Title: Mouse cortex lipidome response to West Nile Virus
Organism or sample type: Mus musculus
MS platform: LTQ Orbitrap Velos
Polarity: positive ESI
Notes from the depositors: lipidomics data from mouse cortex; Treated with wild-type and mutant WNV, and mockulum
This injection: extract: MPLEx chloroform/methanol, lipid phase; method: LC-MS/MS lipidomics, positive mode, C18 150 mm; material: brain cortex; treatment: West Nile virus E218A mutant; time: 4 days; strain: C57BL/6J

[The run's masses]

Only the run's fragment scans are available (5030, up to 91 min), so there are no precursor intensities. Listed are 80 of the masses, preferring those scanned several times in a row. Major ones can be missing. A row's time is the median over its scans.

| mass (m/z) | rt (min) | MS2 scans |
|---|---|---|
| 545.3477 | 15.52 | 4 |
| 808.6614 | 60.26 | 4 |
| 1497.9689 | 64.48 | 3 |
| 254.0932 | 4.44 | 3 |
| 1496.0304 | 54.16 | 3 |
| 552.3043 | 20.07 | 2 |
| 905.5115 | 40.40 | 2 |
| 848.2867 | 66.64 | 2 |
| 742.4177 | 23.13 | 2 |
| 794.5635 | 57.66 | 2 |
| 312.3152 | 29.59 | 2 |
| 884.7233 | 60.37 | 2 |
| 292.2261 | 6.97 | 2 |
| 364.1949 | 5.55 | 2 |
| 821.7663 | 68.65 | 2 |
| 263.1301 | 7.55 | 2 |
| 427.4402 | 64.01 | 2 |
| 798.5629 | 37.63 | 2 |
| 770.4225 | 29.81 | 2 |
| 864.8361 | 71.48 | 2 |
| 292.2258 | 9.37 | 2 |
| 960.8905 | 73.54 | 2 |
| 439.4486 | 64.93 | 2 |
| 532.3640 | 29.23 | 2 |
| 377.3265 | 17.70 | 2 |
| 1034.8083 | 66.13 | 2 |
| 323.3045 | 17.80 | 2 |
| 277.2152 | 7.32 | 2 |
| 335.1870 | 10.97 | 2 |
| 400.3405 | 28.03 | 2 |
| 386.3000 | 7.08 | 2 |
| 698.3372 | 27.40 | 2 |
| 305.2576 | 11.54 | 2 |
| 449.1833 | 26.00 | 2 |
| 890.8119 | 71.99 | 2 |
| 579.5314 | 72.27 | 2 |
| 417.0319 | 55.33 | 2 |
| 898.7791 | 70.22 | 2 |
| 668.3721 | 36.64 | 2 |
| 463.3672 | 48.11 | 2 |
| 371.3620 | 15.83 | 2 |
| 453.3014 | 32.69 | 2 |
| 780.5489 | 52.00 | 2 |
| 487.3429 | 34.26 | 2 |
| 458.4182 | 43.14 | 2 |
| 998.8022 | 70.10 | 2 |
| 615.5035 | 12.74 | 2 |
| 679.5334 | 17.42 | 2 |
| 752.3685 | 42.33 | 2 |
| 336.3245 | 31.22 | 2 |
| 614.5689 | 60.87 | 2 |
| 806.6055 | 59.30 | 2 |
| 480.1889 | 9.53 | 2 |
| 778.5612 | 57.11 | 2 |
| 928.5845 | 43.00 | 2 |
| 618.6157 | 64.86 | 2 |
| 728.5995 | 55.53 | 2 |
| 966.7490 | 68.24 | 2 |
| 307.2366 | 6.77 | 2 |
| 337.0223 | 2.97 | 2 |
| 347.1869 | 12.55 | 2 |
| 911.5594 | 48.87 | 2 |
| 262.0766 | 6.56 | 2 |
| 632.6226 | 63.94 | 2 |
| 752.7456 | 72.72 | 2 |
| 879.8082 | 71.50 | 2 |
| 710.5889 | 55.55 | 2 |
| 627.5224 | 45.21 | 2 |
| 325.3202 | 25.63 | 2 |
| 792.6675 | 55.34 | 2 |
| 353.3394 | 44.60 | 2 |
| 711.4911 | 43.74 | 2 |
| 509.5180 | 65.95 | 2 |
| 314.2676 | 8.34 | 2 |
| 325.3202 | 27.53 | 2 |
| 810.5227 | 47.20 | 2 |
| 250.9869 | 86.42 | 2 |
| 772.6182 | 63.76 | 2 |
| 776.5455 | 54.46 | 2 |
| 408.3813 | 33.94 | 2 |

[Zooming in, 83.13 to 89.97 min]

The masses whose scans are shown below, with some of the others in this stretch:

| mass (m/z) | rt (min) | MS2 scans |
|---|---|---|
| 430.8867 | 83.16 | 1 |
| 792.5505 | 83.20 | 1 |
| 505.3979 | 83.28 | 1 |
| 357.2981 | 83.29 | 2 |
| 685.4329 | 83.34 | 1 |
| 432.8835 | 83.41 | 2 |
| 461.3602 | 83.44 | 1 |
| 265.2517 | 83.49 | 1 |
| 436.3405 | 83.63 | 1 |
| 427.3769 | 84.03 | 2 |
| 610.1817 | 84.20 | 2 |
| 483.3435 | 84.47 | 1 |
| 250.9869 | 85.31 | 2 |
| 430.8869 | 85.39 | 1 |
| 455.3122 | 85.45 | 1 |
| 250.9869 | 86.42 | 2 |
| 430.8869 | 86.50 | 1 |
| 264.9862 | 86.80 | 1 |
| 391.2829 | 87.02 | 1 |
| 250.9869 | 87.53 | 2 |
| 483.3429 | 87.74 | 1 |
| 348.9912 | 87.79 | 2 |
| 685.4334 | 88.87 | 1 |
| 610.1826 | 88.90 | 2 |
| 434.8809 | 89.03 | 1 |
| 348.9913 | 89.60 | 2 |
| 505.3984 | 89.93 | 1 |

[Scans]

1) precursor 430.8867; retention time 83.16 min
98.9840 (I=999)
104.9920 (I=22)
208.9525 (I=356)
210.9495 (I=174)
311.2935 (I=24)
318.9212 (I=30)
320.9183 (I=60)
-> Likely inorganic or metal-containing ion.

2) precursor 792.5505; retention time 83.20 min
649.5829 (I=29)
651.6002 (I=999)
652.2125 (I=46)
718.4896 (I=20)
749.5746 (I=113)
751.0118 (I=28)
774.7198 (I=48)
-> Ion formula probably C45H79NO8P+.

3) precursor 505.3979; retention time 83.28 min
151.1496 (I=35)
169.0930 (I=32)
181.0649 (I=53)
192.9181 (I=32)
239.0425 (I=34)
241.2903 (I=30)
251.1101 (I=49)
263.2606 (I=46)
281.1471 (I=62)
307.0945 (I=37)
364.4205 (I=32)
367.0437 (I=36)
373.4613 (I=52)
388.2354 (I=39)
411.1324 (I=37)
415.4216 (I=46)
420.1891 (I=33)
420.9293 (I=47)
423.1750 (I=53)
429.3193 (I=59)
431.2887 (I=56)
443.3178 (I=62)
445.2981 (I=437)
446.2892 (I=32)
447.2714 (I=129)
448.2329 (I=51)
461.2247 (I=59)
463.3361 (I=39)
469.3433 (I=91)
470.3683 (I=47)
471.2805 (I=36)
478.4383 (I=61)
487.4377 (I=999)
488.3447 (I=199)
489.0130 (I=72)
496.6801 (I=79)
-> Ion formula probably C30H53N2O4+. A better scan would help confirm this. Much of the strong signal is not assigned to this ion.

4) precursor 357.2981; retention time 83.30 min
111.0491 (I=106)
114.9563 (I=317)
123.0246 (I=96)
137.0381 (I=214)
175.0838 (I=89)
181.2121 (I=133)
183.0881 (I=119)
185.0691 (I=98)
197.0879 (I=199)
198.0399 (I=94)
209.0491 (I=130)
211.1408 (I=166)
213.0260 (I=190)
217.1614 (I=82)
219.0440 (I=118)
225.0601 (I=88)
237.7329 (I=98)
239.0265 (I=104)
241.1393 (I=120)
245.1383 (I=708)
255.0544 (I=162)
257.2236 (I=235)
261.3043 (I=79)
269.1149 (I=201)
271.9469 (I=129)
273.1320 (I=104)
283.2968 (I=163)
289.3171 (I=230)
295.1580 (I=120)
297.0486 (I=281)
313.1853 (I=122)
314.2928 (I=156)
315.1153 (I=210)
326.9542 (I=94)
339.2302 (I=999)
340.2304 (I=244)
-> Ion formula probably C21H41O4+. A better scan would help confirm this. Much of the strong signal is not assigned to this ion.

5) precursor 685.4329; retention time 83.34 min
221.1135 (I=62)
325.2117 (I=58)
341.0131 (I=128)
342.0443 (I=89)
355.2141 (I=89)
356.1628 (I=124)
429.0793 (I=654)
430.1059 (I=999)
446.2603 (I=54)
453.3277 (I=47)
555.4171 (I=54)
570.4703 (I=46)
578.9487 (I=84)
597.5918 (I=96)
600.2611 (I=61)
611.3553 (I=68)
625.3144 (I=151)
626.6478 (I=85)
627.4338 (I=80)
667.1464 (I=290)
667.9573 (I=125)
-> Composition C42H63NaO4P+; not identified further. This ion alone may not settle the call.

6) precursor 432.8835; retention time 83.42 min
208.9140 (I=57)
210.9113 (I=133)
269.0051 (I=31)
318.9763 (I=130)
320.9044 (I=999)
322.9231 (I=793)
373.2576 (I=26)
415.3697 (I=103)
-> Likely inorganic or metal-containing ion. A better scan would help confirm this.

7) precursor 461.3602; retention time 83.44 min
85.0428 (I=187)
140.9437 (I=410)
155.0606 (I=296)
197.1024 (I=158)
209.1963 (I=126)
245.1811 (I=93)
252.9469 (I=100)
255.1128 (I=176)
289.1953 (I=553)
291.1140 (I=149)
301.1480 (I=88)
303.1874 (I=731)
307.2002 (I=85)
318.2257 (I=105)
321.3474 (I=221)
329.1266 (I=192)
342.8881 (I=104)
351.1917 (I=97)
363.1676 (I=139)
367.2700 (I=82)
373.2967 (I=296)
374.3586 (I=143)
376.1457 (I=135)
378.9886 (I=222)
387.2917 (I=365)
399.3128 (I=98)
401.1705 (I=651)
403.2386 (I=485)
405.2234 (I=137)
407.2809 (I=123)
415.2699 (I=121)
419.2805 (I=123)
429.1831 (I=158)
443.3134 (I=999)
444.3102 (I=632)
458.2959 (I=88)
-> Ion formula probably C29H49O4+. A better scan would help confirm this. Much of the strong signal is not assigned to this ion.

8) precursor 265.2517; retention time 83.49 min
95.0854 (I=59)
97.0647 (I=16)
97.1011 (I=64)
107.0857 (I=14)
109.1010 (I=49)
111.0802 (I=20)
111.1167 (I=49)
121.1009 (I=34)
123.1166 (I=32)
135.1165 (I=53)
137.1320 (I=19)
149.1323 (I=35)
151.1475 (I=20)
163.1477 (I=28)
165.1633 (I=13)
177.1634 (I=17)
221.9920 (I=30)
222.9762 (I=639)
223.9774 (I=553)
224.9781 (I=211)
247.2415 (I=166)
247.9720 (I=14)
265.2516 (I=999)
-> Composition C18H33O+; not identified further.

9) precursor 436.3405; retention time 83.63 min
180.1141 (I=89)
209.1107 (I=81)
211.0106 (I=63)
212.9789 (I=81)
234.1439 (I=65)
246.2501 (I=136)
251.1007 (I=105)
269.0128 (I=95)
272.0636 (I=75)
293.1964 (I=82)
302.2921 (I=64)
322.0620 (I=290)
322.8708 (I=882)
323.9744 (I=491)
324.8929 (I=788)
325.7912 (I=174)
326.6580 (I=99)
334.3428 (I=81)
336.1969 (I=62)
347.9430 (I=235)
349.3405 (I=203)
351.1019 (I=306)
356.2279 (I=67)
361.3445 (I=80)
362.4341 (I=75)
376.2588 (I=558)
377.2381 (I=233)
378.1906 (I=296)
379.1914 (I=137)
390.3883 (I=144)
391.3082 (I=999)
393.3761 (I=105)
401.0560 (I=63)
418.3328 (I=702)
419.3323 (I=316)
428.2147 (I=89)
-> Ion formula probably C26H46NO4+. Much of the strong signal is not assigned to this ion.

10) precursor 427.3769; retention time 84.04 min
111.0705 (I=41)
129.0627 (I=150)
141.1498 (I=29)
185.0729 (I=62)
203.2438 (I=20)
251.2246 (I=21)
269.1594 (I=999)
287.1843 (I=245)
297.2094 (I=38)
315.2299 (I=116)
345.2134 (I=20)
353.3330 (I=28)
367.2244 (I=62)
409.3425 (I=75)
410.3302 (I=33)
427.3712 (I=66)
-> Composition C26H51O4+; not identified further. A better scan would help confirm this. Much of the strong signal is not assigned to this ion.

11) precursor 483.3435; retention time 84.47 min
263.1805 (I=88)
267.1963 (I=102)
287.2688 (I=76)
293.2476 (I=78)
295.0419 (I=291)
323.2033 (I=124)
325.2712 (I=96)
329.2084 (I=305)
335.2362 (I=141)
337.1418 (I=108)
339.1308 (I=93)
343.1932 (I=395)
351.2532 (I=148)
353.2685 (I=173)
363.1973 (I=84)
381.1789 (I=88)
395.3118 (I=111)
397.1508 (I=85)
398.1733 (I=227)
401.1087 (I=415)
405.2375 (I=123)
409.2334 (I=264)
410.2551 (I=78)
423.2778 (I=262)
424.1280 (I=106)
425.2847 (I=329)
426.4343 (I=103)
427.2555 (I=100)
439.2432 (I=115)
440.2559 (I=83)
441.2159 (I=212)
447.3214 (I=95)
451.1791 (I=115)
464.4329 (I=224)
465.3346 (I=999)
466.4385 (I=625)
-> Losses from the precursor: H2O to 465.3346.

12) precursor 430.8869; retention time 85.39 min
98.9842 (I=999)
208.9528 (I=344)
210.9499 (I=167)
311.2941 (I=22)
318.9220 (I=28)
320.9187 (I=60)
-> Likely inorganic or metal-containing ion.

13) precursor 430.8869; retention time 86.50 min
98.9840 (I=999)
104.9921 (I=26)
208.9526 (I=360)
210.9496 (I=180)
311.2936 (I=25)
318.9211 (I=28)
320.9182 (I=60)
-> Likely inorganic or metal-containing ion.

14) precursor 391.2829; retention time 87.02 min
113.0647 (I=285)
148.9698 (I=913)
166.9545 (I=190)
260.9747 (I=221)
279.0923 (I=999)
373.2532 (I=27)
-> Ion formula probably C24H39O4+. A better scan would help confirm this. Much of the strong signal is not assigned to this ion.

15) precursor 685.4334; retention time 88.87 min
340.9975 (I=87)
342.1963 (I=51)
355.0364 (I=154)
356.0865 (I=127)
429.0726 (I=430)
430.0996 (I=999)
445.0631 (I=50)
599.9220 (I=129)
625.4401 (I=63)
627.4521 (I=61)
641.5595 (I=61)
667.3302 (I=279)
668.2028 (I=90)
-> Composition C42H63NaO4P+; not identified further. This ion alone may not settle the call.

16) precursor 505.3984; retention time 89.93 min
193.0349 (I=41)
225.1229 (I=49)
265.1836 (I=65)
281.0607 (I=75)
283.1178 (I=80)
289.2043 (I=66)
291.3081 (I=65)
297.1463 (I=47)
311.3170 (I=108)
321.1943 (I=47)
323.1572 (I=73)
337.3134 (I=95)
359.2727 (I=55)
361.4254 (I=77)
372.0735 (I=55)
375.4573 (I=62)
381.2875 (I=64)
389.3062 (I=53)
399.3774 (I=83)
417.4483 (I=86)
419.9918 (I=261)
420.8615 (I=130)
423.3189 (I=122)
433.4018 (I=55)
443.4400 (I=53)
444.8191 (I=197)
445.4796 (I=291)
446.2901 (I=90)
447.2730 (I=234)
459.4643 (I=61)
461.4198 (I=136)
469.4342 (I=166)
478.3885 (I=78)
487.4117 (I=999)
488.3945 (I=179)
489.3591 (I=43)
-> Ion formula probably C30H53N2O4+. A better scan would help confirm this. Much of the strong signal is not assigned to this ion.

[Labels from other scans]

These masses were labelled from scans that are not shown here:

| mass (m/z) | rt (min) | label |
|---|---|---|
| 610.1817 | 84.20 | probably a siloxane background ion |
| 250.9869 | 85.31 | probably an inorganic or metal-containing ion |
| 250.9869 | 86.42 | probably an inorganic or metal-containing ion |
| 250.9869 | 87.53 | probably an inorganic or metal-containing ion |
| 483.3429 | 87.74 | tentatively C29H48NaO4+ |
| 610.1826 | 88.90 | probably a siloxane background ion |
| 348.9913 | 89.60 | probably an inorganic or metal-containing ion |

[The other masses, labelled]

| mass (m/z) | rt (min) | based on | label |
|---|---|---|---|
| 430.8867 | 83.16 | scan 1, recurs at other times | probably an inorganic or metal-containing ion (perhaps background, or a peak's tail) |
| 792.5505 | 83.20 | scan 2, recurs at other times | tentatively C45H79NO8P+ (perhaps background, or a peak's tail) |
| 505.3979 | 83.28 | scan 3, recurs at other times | tentatively C30H53N2O4+ (the spectrum may be mixed) (perhaps background, or a peak's tail) |
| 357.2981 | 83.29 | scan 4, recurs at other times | tentatively C21H41O4+ (the spectrum may be mixed) (perhaps background, or a peak's tail) |
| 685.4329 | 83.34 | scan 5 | probably C42H63NaO4P+ |
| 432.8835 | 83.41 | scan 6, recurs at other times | probably an inorganic or metal-containing ion (perhaps background, or a peak's tail) |
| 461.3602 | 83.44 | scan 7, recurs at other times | tentatively C29H49O4+ (the spectrum may be mixed) (perhaps background, or a peak's tail) |
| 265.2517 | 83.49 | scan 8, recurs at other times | probably C18H33O+ (perhaps background, or a peak's tail) |
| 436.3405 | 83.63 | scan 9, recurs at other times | tentatively C26H46NO4+ (the spectrum may be mixed) (perhaps background, or a peak's tail) |
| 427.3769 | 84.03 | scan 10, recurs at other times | probably C26H51O4+ (the spectrum may be mixed) (perhaps background, or a peak's tail) |
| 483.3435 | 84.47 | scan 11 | unassigned |
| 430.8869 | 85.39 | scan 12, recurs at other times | probably an inorganic or metal-containing ion (perhaps background, or a peak's tail) |
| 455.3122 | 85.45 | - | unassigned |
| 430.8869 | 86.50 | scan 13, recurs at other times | probably an inorganic or metal-containing ion (perhaps background, or a peak's tail) |
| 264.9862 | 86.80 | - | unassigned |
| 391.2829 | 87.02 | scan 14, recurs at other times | tentatively C24H39O4+ (the spectrum may be mixed) (perhaps background, or a peak's tail) |
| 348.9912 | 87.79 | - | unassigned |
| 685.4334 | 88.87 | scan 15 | probably C42H63NaO4P+ |
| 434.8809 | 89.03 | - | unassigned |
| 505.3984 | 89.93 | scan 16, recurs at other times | tentatively C30H53N2O4+ (the spectrum may be mixed) (perhaps background, or a peak's tail) |